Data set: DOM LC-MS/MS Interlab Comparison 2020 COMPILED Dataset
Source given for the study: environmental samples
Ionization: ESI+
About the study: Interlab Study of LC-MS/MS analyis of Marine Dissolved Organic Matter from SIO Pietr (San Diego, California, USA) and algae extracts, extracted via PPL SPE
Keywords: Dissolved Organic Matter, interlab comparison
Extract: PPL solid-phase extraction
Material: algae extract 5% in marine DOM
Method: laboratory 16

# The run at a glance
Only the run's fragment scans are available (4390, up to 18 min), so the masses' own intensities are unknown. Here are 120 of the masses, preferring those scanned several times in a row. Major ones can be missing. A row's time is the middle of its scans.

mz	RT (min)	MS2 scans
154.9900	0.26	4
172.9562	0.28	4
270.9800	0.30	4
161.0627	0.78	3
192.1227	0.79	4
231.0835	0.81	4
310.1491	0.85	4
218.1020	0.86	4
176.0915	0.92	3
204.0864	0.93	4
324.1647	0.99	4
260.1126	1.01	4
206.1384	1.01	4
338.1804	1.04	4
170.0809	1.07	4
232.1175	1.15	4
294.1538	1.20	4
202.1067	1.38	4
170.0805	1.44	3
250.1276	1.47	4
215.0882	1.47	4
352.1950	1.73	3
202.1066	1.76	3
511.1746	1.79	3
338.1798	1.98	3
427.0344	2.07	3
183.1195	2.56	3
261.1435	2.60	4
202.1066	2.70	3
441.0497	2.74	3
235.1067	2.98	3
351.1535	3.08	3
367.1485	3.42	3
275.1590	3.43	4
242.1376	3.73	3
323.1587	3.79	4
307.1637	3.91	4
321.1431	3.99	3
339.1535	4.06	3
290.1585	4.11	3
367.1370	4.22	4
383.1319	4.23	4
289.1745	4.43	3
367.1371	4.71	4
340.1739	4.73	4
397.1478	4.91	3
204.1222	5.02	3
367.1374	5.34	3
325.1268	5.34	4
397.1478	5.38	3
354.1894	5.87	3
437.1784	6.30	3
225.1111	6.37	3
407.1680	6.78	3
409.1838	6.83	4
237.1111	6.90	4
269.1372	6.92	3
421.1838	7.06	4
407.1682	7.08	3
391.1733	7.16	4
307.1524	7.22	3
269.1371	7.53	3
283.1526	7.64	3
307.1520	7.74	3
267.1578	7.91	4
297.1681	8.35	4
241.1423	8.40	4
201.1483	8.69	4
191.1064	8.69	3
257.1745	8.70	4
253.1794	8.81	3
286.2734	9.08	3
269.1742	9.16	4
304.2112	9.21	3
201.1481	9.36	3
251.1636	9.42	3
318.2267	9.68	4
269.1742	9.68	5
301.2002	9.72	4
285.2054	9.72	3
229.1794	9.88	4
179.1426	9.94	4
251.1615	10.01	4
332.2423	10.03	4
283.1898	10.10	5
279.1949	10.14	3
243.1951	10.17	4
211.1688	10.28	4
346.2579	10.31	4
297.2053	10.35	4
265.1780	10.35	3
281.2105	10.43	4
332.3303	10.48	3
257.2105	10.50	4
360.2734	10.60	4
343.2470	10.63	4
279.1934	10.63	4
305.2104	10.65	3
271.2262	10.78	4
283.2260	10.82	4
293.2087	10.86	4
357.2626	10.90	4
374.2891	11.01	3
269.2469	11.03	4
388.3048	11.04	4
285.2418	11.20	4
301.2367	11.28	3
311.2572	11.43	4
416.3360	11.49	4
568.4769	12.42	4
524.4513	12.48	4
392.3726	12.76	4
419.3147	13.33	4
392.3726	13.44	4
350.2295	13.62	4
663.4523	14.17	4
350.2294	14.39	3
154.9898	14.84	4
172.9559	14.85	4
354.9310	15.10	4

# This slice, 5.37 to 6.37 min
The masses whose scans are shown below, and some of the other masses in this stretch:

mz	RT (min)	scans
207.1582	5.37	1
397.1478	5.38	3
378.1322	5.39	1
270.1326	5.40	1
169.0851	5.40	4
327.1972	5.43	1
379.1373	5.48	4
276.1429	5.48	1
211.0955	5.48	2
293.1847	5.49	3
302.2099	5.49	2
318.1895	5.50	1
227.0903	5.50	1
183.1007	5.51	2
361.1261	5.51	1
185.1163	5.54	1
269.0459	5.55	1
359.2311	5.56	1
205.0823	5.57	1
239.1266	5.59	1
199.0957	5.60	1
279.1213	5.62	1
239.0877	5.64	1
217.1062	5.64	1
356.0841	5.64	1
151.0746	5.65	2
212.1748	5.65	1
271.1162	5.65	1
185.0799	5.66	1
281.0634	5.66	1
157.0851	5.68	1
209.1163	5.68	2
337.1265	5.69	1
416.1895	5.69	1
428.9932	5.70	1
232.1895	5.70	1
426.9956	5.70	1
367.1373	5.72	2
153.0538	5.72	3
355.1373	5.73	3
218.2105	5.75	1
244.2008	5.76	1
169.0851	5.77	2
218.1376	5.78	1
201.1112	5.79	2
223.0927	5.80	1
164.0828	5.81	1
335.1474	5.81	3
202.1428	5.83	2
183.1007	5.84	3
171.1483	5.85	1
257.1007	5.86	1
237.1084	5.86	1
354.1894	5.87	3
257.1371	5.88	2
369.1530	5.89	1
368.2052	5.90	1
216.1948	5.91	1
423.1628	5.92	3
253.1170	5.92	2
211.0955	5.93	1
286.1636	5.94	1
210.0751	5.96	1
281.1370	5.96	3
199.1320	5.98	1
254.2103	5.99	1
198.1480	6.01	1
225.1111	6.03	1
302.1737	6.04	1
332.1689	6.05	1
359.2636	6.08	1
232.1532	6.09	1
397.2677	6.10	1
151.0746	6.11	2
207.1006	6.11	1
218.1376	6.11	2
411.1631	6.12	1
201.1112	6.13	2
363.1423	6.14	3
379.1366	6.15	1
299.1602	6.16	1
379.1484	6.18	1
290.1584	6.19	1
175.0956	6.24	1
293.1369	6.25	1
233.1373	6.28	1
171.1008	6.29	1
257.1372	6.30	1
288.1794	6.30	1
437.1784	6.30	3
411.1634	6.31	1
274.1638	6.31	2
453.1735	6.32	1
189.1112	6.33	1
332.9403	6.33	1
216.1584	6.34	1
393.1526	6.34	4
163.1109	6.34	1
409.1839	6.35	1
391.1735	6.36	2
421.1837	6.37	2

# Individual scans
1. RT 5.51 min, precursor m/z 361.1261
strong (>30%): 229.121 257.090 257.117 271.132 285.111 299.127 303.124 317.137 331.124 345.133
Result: Ion formula C19H21O7+; adduct and structure open. This scan alone may not settle the call.
Peak formulas, by exact mass: 229.121 = C15H17O2+ | 257.117 = C16H17O3+ | 271.132 = C17H19O3+ loss of C2H2O4 | 285.111 = C17H17O4+ loss of C2H4O3 | 299.127 = C18H19O4+ loss of CH2O3 | 317.137 = C18H21O5+ loss of CO2

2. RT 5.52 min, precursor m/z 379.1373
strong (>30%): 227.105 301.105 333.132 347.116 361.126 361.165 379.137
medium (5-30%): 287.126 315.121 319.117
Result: Ion formula probably C19H23O8+.
Peak formulas, by exact mass: 227.105 = C15H15O2+ | 287.126 = C17H19O4+ loss of C2H4O4 | 301.105 = C17H17O5+ loss of C2H6O3 | 315.121 = C18H19O5+ loss of CH2O2 + H2O | 319.117 = C17H19O6+ loss of C2H4O2 | 333.132 = C18H21O6+ loss of CH2O2 | 361.126 = C19H21O7+ loss of H2O | 379.137 = C19H23O8+ (precursor)

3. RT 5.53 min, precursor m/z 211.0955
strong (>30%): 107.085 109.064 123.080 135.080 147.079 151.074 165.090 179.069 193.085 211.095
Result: C11H15O4+; most likely C11H14O4 as [M+H]+. No structure assigned.
Peak formulas, by exact mass: 107.085 = C8H11+ | 109.064 = C7H9O+ | 123.080 = C8H11O+ loss of C3H4O3 | 135.080 = C9H11O+ loss of C2H4O3 | 147.079 = C10H11O+ loss of CH2O2 + H2O | 151.074 = C9H11O2+ loss of C2H4O2 | 165.090 = C10H13O2+ loss of CH2O2 | 179.069 = C10H11O3+ loss of CH4O | 193.085 = C11H13O3+ loss of H2O | 211.095 = C11H15O4+ (precursor)

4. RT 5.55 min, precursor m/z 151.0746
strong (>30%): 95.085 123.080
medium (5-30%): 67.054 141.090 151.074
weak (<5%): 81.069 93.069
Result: Ion formula C9H11O2+; adduct and structure open.
Peak formulas, by exact mass: 67.054 = C5H7+ loss of C4H4O2 | 81.069 = C6H9+ loss of C3H2O2 | 93.069 = C7H9+ loss of C2H2O2 | 95.085 = C7H11+ loss of C2O2 | 123.080 = C8H11O+ loss of CO | 151.074 = C9H11O2+ (precursor)

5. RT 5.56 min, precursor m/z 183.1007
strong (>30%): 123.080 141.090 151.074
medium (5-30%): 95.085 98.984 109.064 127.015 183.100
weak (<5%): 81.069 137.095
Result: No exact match. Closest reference: Vanylglycol, COc1cc(C(O)CO)ccc1O ([M+H-H2O]+ 167.0703), shifted by +16.0313 (+CH4). Ion formula C10H15O3+. The formula is firmer than the structure.
Peak formulas, by exact mass: 95.085 = C7H11+ loss of C3H4O3 | 109.064 = C7H9O+ loss of C3H6O2 | 123.080 = C8H11O+ loss of C2H4O2 | 137.095 = C9H13O+ loss of CH2O2 | 141.090 = C8H13O2+ loss of C2H2O | 151.074 = C9H11O2+ loss of CH4O | 183.100 = C10H15O3+ (precursor)

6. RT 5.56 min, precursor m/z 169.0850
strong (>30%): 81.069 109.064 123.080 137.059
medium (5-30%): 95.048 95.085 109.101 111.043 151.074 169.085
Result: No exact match. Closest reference: Vanylglycol, COc1cc(C(O)CO)ccc1O ([M+H-H2O]+ 167.0703), shifted by +2.0157 (+H2). Ion formula C9H13O3+. Likely change: two more hydrogens (a reduced form). The formula is firmer than the structure.
Peak formulas, by exact mass: 81.069 = C6H9+ loss of C3H4O3 | 95.048 = C6H7O+ loss of C3H6O2 | 95.085 = C7H11+ loss of C2H2O3 | 109.064 = C7H9O+ loss of C2H4O2 | 111.043 = C6H7O2+ loss of C3H6O | 123.080 = C8H11O+ loss of CH2O2 | 137.059 = C8H9O2+ loss of CH4O | 151.074 = C9H11O2+ loss of H2O | 169.085 = C9H13O3+ (precursor)

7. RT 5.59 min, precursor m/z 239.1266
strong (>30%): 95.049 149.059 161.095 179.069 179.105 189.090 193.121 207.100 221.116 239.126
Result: Ion formula C13H19O4+; adduct and structure open.
Peak formulas, by exact mass: 95.049 = C6H7O+ | 149.059 = C9H9O2+ loss of C4H10O2 | 161.095 = C11H13O+ loss of C2H6O3 | 179.069 = C10H11O3+ loss of C3H8O | 179.105 = C11H15O2+ loss of C2H4O2 | 189.090 = C12H13O2+ | 193.121 = C12H17O2+ loss of CH2O2 | 207.100 = C12H15O3+ loss of CH4O | 221.116 = C13H17O3+ loss of H2O | 239.126 = C13H19O4+ (precursor)

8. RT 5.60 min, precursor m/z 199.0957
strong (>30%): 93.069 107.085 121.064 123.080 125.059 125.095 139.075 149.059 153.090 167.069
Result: C10H15O4+; most likely C10H14O4 as [M+H]+. No structure assigned.
Peak formulas, by exact mass: 93.069 = C7H9+ | 107.085 = C8H11+ loss of C2H4O4 | 121.064 = C8H9O+ loss of C2H6O3 | 123.080 = C8H11O+ loss of C2H4O3 | 125.059 = C7H9O2+ loss of C3H6O2 | 125.095 = C8H13O+ loss of C2H2O3 | 139.075 = C8H11O2+ loss of C2H4O2 | 149.059 = C9H9O2+ | 153.090 = C9H13O2+ loss of CH2O2 | 167.069 = C9H11O3+ loss of CH4O

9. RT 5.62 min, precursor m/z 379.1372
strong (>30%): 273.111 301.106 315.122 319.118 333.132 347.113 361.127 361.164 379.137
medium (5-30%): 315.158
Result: Ion formula C19H23O8+; adduct and structure open.
Peak formulas, by exact mass: 273.111 = C16H17O4+ | 301.106 = C17H17O5+ loss of C2H6O3 | 315.122 = C18H19O5+ loss of CH2O2 + H2O | 333.132 = C18H21O6+ loss of CH2O2 | 361.127 = C19H21O7+ loss of H2O | 379.137 = C19H23O8+ (precursor)

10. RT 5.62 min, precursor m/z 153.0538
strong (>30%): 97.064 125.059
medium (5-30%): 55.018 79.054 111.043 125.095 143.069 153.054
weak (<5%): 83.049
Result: Ion formula C8H9O3+; adduct and structure open.
Peak formulas, by exact mass: 55.018 = C3H3O+ loss of C5H6O2 | 79.054 = C6H7+ loss of C2H2O3 | 83.049 = C5H7O+ loss of C3H2O2 | 97.064 = C6H9O+ loss of C2O2 | 111.043 = C6H7O2+ loss of C2H2O | 125.059 = C7H9O2+ loss of CO | 153.054 = C8H9O3+ (precursor)

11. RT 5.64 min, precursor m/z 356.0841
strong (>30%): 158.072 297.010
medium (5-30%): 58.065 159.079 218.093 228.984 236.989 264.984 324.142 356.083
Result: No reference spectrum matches. No formula scored well. Losses from the precursor: C3H9N to 297.010. Small ions: 58.065 C3H8N+.

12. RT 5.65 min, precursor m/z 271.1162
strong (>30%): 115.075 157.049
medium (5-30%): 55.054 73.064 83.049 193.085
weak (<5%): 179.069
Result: C13H19O6+; most likely C13H18O6 as [M+H]+. No structure assigned.
Peak formulas, by exact mass: 55.054 = C4H7+ | 73.064 = C4H9O+ | 83.049 = C5H7O+ | 115.075 = C6H11O2+ | 157.049 = C7H9O4+ | 179.069 = C10H11O3+ loss of C3H8O3 | 193.085 = C11H13O3+ loss of C2H6O3

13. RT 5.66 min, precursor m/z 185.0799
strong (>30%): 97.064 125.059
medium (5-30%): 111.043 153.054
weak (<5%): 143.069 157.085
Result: Ion formula C9H13O4+; adduct and structure open.
Peak formulas, by exact mass: 97.064 = C6H9O+ loss of C3H4O3 | 111.043 = C6H7O2+ loss of C3H6O2 | 125.059 = C7H9O2+ loss of C2H4O2 | 143.069 = C7H11O3+ loss of C2H2O | 153.054 = C8H9O3+ loss of CH4O | 157.085 = C8H13O3+ loss of CO

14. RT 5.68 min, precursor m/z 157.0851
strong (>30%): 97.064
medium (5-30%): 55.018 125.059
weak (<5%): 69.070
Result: C8H13O3+; most likely C8H12O3 as [M+H]+. No structure assigned.
Structure candidates for C8H12O3 [M+H]+, most likely first: methyl 5-oxohept-6-enoate, C=CC(=O)CCCC(=O)OC (0.14) | methyl 7-oxohept-5-enoate, COC(=O)CCCC=CC=O (0.04) | 4-Oxohex-5-enyl acetate, C=CC(=O)CCCOC(C)=O (0.03) | methyl 5-methyl-4-oxohex-5-enoate, C=C(C)C(=O)CCC(=O)OC (0.03) | not listed (0.76)
Peak formulas, by exact mass: 55.018 = C3H3O+ | 69.070 = C5H9+ loss of C3H4O3 | 97.064 = C6H9O+ loss of C2H4O2 | 125.059 = C7H9O2+ loss of CH4O

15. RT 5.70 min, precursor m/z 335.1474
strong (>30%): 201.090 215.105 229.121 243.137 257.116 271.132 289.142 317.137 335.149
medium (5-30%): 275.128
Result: Ion formula C18H23O6+; adduct and structure open.
Peak formulas, by exact mass: 201.090 = C13H13O2+ | 215.105 = C14H15O2+ | 229.121 = C15H17O2+ | 243.137 = C16H19O2+ loss of C2H4O4 | 257.116 = C16H17O3+ loss of C2H6O3 | 271.132 = C17H19O3+ loss of CH2O2 + H2O | 275.128 = C16H19O4+ loss of C2H4O2 | 289.142 = C17H21O4+ loss of CH2O2 | 317.137 = C18H21O5+ loss of H2O | 335.149 = C18H23O6+ (precursor)

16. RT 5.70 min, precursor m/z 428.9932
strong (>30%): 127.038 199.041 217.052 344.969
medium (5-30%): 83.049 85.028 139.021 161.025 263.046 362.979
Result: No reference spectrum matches. No formula scored well. Small ions: 127.038 C6H7O3+, 85.028 C4H5O2+, 83.049 C5H7O+.

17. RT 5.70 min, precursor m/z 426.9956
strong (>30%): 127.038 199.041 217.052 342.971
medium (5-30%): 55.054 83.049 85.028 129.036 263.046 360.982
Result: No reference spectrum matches. No formula scored well. Small ions: 127.038 C6H7O3+, 85.028 C4H5O2+, 83.049 C5H7O+, 55.054 C4H7+.

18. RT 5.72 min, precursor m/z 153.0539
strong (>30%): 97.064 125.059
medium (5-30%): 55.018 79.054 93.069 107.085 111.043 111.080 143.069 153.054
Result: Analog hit: 4-Methylcatechol | Cc1ccc(O)c(O)c1 | [M+H]+ | delta +27.9949 | +CO. Likely C8H8O3, observed as [M+H]+. The link is tentative.
Peak formulas, by exact mass: 55.018 = C3H3O+ loss of C5H6O2 | 79.054 = C6H7+ loss of C2H2O3 | 97.064 = C6H9O+ loss of C2O2 | 111.043 = C6H7O2+ loss of C2H2O | 125.059 = C7H9O2+ loss of CO | 153.054 = C8H9O3+ (precursor)

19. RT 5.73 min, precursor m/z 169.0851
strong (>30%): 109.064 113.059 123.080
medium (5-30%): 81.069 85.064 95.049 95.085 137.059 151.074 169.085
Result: Level 3: related to FA 9:2, with +O -H2 (+13.9793 Da). Likely C9H12O3, observed as [M+H]+. The link is tentative.
Peak formulas, by exact mass: 81.069 = C6H9+ loss of C3H4O3 | 85.064 = C5H9O+ loss of C4H4O2 | 95.049 = C6H7O+ loss of C3H6O2 | 95.085 = C7H11+ loss of C2H2O3 | 109.064 = C7H9O+ loss of C2H4O2 | 113.059 = C6H9O2+ loss of C3H4O | 123.080 = C8H11O+ loss of CH2O2 | 151.074 = C9H11O2+ loss of H2O | 169.085 = C9H13O3+ (precursor)

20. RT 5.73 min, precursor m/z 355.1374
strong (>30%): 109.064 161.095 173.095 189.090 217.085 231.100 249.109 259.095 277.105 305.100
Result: C17H23O8+; most likely C17H22O8 as [M+H]+. No structure assigned.
Peak formulas, by exact mass: 109.064 = C7H9O+ | 161.095 = C11H13O+ | 173.095 = C12H13O+ | 189.090 = C12H13O2+ | 217.085 = C13H13O3+ | 231.100 = C14H15O3+ | 259.095 = C15H15O4+ | 277.105 = C15H17O5+ loss of C2H6O3 | 305.100 = C16H17O6+

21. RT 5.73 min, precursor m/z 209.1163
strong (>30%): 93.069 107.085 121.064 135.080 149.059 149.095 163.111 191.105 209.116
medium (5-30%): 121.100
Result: Ion formula C12H17O3+; adduct and structure open.
Peak formulas, by exact mass: 93.069 = C7H9+ | 107.085 = C8H11+ | 121.064 = C8H9O+ loss of C4H8O2 | 121.100 = C9H13+ loss of C3H4O3 | 135.080 = C9H11O+ loss of C3H6O2 | 149.059 = C9H9O2+ loss of C3H8O | 149.095 = C10H13O+ loss of C2H4O2 | 163.111 = C11H15O+ loss of CH2O2 | 191.105 = C12H15O2+ loss of H2O | 209.116 = C12H17O3+ (precursor)

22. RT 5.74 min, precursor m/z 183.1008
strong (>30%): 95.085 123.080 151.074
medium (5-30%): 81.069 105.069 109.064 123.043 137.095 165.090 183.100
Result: Ion formula C10H15O3+; adduct and structure open.
Peak formulas, by exact mass: 81.069 = C6H9+ | 95.085 = C7H11+ loss of C3H4O3 | 105.069 = C8H9+ loss of C2H6O3 | 109.064 = C7H9O+ loss of C3H6O2 | 123.043 = C7H7O2+ loss of C3H8O | 123.080 = C8H11O+ loss of C2H4O2 | 137.095 = C9H13O+ loss of CH2O2 | 151.074 = C9H11O2+ loss of CH4O | 165.090 = C10H13O2+ loss of H2O | 183.100 = C10H15O3+ (precursor)

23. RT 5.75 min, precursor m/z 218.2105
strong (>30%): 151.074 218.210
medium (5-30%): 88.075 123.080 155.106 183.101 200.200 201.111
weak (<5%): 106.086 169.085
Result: Ion formula probably C12H28NO2+. This scan alone may not settle the call.

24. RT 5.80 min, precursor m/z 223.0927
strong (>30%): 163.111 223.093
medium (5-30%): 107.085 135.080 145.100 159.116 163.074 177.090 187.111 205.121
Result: C10H16NaO4+; most likely C10H16O4 as [M+Na]+. No structure assigned.
Peak formulas, by exact mass: 107.085 = C8H11+ | 135.080 = C9H11O+ | 163.074 = C10H11O2+ | 223.093 = C10H16NaO4+ (precursor)

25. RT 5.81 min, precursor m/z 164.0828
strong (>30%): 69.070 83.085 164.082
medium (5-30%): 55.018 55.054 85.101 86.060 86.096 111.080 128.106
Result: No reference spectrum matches. No formula scored well. Losses from the precursor: HCl to 128.106. Small ions: 111.080 C7H11O+, 86.096 C5H12N+, 86.060 C4H8NO+, 85.101 C6H13+, 83.085 C6H11+, 69.070 C5H9+, 55.054 C4H7+, 55.018 C3H3O+.

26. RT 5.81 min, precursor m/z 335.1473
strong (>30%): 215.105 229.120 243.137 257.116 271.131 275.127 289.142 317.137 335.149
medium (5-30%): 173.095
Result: C18H23O6+; most likely C18H22O6 as [M+H]+. No structure assigned.
Peak formulas, by exact mass: 173.095 = C12H13O+ | 215.105 = C14H15O2+ | 243.137 = C16H19O2+ loss of C2H4O4 | 257.116 = C16H17O3+ loss of C2H6O3 | 271.131 = C17H19O3+ loss of CH2O2 + H2O | 275.127 = C16H19O4+ loss of C2H4O2 | 289.142 = C17H21O4+ loss of CH2O2 | 317.137 = C18H21O5+ loss of H2O | 335.149 = C18H23O6+ (precursor)

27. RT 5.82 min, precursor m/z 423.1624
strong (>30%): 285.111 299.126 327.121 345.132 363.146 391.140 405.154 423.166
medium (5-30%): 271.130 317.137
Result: C21H27O9+; most likely C21H26O9 as [M+H]+. No structure assigned.
Peak formulas, by exact mass: 285.111 = C17H17O4+ | 299.126 = C18H19O4+ | 317.137 = C18H21O5+ | 327.121 = C19H19O5+ | 345.132 = C19H21O6+ loss of C2H6O3 | 405.154 = C21H25O8+ loss of H2O | 423.166 = C21H27O9+ (precursor)

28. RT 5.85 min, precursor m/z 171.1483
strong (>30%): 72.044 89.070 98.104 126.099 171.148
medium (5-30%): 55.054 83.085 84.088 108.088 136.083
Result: Ion formula probably C9H19N2O+.
Peak formulas, by exact mass: 55.054 = C4H7+ | 72.044 = C3H6NO+ loss of C6H13N | 83.085 = C6H11+ loss of C3H8N2O | 89.070 = C3H9N2O+ loss of C6H10 | 171.148 = C9H19N2O+ (precursor)

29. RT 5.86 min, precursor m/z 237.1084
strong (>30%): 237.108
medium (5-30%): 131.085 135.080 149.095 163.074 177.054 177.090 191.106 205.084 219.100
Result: Ion formula probably C11H18NaO4+. This ion alone may not settle the call.
Peak formulas, by exact mass: 131.085 = C10H11+ | 135.080 = C9H11O+ | 149.095 = C10H13O+ | 163.074 = C10H11O2+ | 177.090 = C11H13O2+ | 237.108 = C11H18NaO4+ (precursor)

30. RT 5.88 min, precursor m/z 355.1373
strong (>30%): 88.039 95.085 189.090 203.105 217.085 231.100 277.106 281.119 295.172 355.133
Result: C17H23O8+; most likely C17H22O8 as [M+H]+. No structure assigned.
Peak formulas, by exact mass: 95.085 = C7H11+ | 189.090 = C12H13O2+ | 203.105 = C13H15O2+ | 217.085 = C13H13O3+ | 231.100 = C14H15O3+ | 277.106 = C15H17O5+ loss of C2H6O3

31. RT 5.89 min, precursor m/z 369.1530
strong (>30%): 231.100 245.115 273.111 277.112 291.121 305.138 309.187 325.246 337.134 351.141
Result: C18H25O8+; most likely C18H24O8 as [M+H]+. No structure assigned.
Peak formulas, by exact mass: 231.100 = C14H15O3+ | 245.115 = C15H17O3+ | 273.111 = C16H17O4+ | 291.121 = C16H19O5+ loss of C2H6O3 | 305.138 = C17H21O5+ loss of CH2O2 + H2O

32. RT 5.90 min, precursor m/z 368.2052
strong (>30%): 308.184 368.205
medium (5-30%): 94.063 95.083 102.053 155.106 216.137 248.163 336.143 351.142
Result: C19H30NO6+; most likely C19H29NO6 as [M+H]+. No structure assigned.
Peak formulas, by exact mass: 155.106 = C9H15O2+ | 216.137 = C14H18NO+ | 248.163 = C15H22NO2+ | 308.184 = C17H26NO4+ loss of C2H4O2 | 368.205 = C19H30NO6+ (precursor)

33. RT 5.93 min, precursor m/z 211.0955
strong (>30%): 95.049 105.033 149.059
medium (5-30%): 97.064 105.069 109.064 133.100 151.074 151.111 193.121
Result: Tentatively 2-(2-Hydroxyethoxy)ethyl benzoate, O=C(OCCOCCO)c1ccccc1 or a related isomer (C11H14O4, [M+H]+).
Structure candidates for C11H14O4 [M+H]+, most likely first: 2-(2-Hydroxyethoxy)ethyl benzoate, O=C(OCCOCCO)c1ccccc1 (0.42) | not listed (0.58)
Peak formulas, by exact mass: 95.049 = C6H7O+ | 97.064 = C6H9O+ | 105.033 = C7H5O+ | 105.069 = C8H9+ | 109.064 = C7H9O+ | 133.100 = C10H13+ loss of CH2O4 | 149.059 = C9H9O2+ loss of C2H6O2 | 151.074 = C9H11O2+ loss of C2H4O2

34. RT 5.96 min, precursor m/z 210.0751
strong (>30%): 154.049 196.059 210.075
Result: C10H12NO4+; most likely C10H11NO4 as [M+H]+. No structure assigned.
Peak formulas, by exact mass: 154.049 = C7H8NO3+ loss of C3H4O | 196.059 = C9H10NO4+ loss of CH2 | 210.075 = C10H12NO4+ (precursor)

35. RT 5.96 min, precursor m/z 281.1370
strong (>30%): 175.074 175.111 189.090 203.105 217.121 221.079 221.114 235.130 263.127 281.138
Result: Ion formula C15H21O5+; adduct and structure open.
Peak formulas, by exact mass: 175.074 = C11H11O2+ | 175.111 = C12H15O+ | 189.090 = C12H13O2+ loss of C3H8O3 | 203.105 = C13H15O2+ loss of C2H6O3 | 217.121 = C14H17O2+ loss of CH2O2 + H2O | 263.127 = C15H19O4+ loss of H2O | 281.138 = C15H21O5+ (precursor)

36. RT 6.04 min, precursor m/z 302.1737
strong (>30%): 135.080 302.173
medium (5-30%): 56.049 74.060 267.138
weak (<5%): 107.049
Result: Tentatively 4-[2-[4-(3-amino-2-hydroxypropoxy)phenyl]propan-2-yl]phenol, CC(C)(c1ccc(O)cc1)c1ccc(OCC(O)CN)cc1 or a related isomer (C18H23NO3, [M+H]+). Class: Benzene and substituted derivatives.
Structure candidates for C18H23NO3 [M+H]+, most likely first: 4-[2-[4-(3-amino-2-hydroxypropoxy)phenyl]propan-2-yl]phenol, CC(C)(c1ccc(O)cc1)c1ccc(OCC(O)CN)cc1 (0.43) | not listed (0.57)
Peak formulas, by exact mass: 56.049 = C3H6N+ | 74.060 = C3H8NO+ | 107.049 = C7H7O+ | 135.080 = C9H11O+ | 302.173 = C18H24NO3+ (precursor)

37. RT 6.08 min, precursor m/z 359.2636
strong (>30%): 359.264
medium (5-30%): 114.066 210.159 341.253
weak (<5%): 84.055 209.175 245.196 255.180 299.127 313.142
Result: C17H35N4O4+; most likely C17H34N4O4 as [M+H]+. No structure assigned. This scan alone may not settle the call.
Peak formulas, by exact mass: 84.055 = C3H6N3+ | 114.066 = C4H8N3O+ | 209.175 = C11H21N4+ | 210.159 = C11H20N3O+ | 245.196 = C11H25N4O2+ | 255.180 = C12H23N4O2+ | 341.253 = C17H33N4O3+ loss of H2O | 359.264 = C17H35N4O4+ (precursor)

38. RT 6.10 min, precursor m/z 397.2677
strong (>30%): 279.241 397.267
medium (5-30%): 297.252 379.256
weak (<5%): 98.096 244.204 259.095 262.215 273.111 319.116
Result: Ion formula probably C21H37N2O5+.
Peak formulas, by exact mass: 98.096 = C6H12N+ | 262.215 = C17H28NO+ | 279.241 = C17H31N2O+ | 297.252 = C17H33N2O2+ | 379.256 = C21H35N2O4+ loss of H2O | 397.267 = C21H37N2O5+ (precursor)

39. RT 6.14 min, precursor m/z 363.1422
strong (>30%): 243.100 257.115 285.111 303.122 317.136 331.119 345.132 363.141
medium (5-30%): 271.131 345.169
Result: C19H23O7+; most likely C19H22O7 as [M+H]+. No structure assigned.
Peak formulas, by exact mass: 257.115 = C16H17O3+ | 271.131 = C17H19O3+ loss of C2H4O4 | 285.111 = C17H17O4+ loss of C2H6O3 | 303.122 = C17H19O5+ loss of C2H4O2 | 317.136 = C18H21O5+ loss of CH2O2 | 345.132 = C19H21O6+ loss of H2O | 363.141 = C19H23O7+ (precursor)

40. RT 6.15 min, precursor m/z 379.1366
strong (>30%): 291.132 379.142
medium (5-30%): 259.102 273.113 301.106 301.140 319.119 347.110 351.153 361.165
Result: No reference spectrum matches. No formula scored well. Losses from the precursor: CH4O to 347.110.

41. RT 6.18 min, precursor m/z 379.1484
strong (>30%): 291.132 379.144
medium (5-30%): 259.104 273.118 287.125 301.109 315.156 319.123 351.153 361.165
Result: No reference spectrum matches. No formula scored well. Losses from the precursor: CO to 351.153.

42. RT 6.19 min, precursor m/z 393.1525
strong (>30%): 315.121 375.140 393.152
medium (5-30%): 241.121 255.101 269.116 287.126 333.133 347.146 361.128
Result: C20H25O8+; most likely C20H24O8 as [M+H]+. No structure assigned.
Peak formulas, by exact mass: 241.121 = C16H17O2+ | 255.101 = C16H15O3+ | 269.116 = C17H17O3+ | 287.126 = C17H19O4+ | 315.121 = C18H19O5+ loss of C2H6O3 | 333.133 = C18H21O6+ loss of C2H4O2 | 347.146 = C19H23O6+ loss of CH2O2 | 361.128 = C19H21O7+ loss of CH4O | 393.152 = C20H25O8+ (precursor)

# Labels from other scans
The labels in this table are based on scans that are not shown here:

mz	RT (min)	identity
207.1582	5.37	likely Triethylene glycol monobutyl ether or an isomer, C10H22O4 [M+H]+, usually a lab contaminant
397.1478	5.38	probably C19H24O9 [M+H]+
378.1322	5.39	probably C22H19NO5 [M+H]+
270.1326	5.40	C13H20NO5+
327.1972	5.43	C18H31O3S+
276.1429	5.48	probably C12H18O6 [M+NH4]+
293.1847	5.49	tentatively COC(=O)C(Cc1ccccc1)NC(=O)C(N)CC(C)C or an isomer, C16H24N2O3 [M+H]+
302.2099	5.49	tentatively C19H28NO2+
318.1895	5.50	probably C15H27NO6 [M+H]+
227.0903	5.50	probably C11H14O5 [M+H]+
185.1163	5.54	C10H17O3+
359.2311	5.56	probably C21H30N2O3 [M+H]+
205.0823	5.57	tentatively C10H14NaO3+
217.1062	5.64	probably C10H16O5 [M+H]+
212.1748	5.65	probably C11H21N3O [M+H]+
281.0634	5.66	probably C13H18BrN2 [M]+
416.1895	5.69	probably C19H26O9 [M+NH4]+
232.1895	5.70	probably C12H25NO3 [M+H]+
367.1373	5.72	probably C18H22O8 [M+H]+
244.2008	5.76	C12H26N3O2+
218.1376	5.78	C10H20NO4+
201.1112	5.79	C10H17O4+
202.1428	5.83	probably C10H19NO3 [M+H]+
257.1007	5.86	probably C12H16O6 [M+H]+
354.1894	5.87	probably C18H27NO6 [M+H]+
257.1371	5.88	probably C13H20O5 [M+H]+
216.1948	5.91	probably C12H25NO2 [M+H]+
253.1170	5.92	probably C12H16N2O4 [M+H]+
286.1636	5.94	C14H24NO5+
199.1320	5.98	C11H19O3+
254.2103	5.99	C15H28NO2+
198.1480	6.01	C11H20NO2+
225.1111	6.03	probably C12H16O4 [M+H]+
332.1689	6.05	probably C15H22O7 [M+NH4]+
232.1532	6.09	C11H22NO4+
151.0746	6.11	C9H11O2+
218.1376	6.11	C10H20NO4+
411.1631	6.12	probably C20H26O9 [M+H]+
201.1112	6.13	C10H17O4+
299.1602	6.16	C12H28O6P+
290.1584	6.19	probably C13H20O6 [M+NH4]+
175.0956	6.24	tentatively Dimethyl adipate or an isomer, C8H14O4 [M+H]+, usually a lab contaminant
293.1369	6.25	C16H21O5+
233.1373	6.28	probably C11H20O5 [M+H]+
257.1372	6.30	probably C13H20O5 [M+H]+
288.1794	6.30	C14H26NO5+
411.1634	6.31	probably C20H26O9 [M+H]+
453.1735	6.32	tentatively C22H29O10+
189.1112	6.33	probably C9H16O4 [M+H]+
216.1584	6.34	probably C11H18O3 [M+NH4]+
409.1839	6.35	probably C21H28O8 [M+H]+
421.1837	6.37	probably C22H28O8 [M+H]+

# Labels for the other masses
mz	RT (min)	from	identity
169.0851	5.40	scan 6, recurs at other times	C9H13O3+ (perhaps background, or a peak's tail)
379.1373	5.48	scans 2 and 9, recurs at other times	tentatively C19H23O8+ (perhaps background, or a peak's tail)
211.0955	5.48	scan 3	probably C11H14O4 [M+H]+
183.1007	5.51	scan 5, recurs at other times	C10H15O3+ (perhaps background, or a peak's tail)
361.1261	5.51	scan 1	probably C19H21O7+
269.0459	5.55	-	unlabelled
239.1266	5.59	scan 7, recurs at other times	C13H19O4+ (perhaps background, or a peak's tail)
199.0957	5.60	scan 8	probably C10H14O4 [M+H]+
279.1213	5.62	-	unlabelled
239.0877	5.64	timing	probably [M+Na]+ of the molecule that gives 217.1062 (C10H16O5)
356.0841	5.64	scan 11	unlabelled
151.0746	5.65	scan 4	C9H11O2+
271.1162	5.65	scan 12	probably C13H18O6 [M+H]+
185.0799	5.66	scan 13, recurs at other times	C9H13O4+ (perhaps background, or a peak's tail)
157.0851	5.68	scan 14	probably C8H12O3 [M+H]+
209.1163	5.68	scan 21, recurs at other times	C12H17O3+ (perhaps background, or a peak's tail)
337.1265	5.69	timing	probably [M+H-H2O]+ of the molecule that gives 355.1373 (C17H22O8)
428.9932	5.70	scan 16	unlabelled
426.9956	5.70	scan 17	unlabelled
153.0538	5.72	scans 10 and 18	probably C8H8O3 [M+H]+
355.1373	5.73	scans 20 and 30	probably C17H22O8 [M+H]+
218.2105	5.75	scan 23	tentatively C12H28NO2+
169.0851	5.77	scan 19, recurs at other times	probably C9H12O3 [M+H]+ (perhaps background, or a peak's tail)
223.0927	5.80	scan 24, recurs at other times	probably C10H16O4 [M+Na]+ (perhaps background, or a peak's tail)
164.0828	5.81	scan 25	unlabelled
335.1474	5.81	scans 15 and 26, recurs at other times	probably C18H22O6 [M+H]+ (perhaps background, or a peak's tail)
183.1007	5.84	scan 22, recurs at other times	C10H15O3+ (perhaps background, or a peak's tail)
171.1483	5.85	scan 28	tentatively C9H19N2O+
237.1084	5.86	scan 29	tentatively C11H18NaO4+
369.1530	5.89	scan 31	probably C18H24O8 [M+H]+
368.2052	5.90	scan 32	probably C19H29NO6 [M+H]+
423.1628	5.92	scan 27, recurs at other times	probably C21H26O9 [M+H]+ (perhaps background, or a peak's tail)
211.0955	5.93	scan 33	tentatively 2-(2-Hydroxyethoxy)ethyl benzoate or an isomer, C11H14O4 [M+H]+, usually a lab contaminant
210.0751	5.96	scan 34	probably C10H11NO4 [M+H]+
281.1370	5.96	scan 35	C15H21O5+
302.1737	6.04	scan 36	tentatively 4-[2-[4-(3-amino-2-hydroxypropoxy)phenyl]propan-2-yl]phenol or an isomer, C18H23NO3 [M+H]+, usually a lab contaminant
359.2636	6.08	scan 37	probably C17H34N4O4 [M+H]+
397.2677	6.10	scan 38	tentatively C21H37N2O5+
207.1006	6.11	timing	probably [M+H-H2O]+ of the molecule that gives 225.1111 (C12H16O4)
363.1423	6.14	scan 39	probably C19H22O7 [M+H]+
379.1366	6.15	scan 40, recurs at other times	unlabelled (perhaps background, or a peak's tail)
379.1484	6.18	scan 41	unlabelled
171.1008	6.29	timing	probably [M+H-H2O]+ of the molecule that gives 189.1112 (C9H16O4)
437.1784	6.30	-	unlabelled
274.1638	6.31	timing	probably [M+NH4]+ of the molecule that gives 257.1372 (C13H20O5)
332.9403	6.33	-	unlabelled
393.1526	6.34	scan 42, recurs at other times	probably C20H24O8 [M+H]+ (perhaps background, or a peak's tail)
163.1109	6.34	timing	probably [M+H-2H2O]+ of the molecule that gives 216.1584 (C11H18O3)
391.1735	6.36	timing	probably [M+H-H2O]+ of the molecule that gives 409.1839 (C21H28O8)

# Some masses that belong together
- At 5.64 min, 2 masses probably come from one molecule, C10H16O5: 217.1062 [M+H]+ and 239.0877 [M+Na]+.
- At 5.73 min, 2 masses probably come from one molecule, C17H22O8: 355.1373 [M+H]+ and 337.1265 [M+H-H2O]+.
- At 6.03 min, 2 masses probably come from one molecule, C12H16O4: 225.1111 [M+H]+ and 207.1006 [M+H-H2O]+.
- At 6.30 min, 2 masses probably come from one molecule, C13H20O5: 257.1372 [M+H]+ and 274.1638 [M+NH4]+.
- At 6.33 min, 2 masses probably come from one molecule, C9H16O4: 189.1112 [M+H]+ and 171.1008 [M+H-H2O]+.
- At 6.34 min, 2 masses probably come from one molecule, C11H18O3: 216.1584 [M+NH4]+ and 163.1109 [M+H-2H2O]+.
- At 6.35 min, 2 masses probably come from one molecule, C21H28O8: 409.1839 [M+H]+ and 391.1735 [M+H-H2O]+.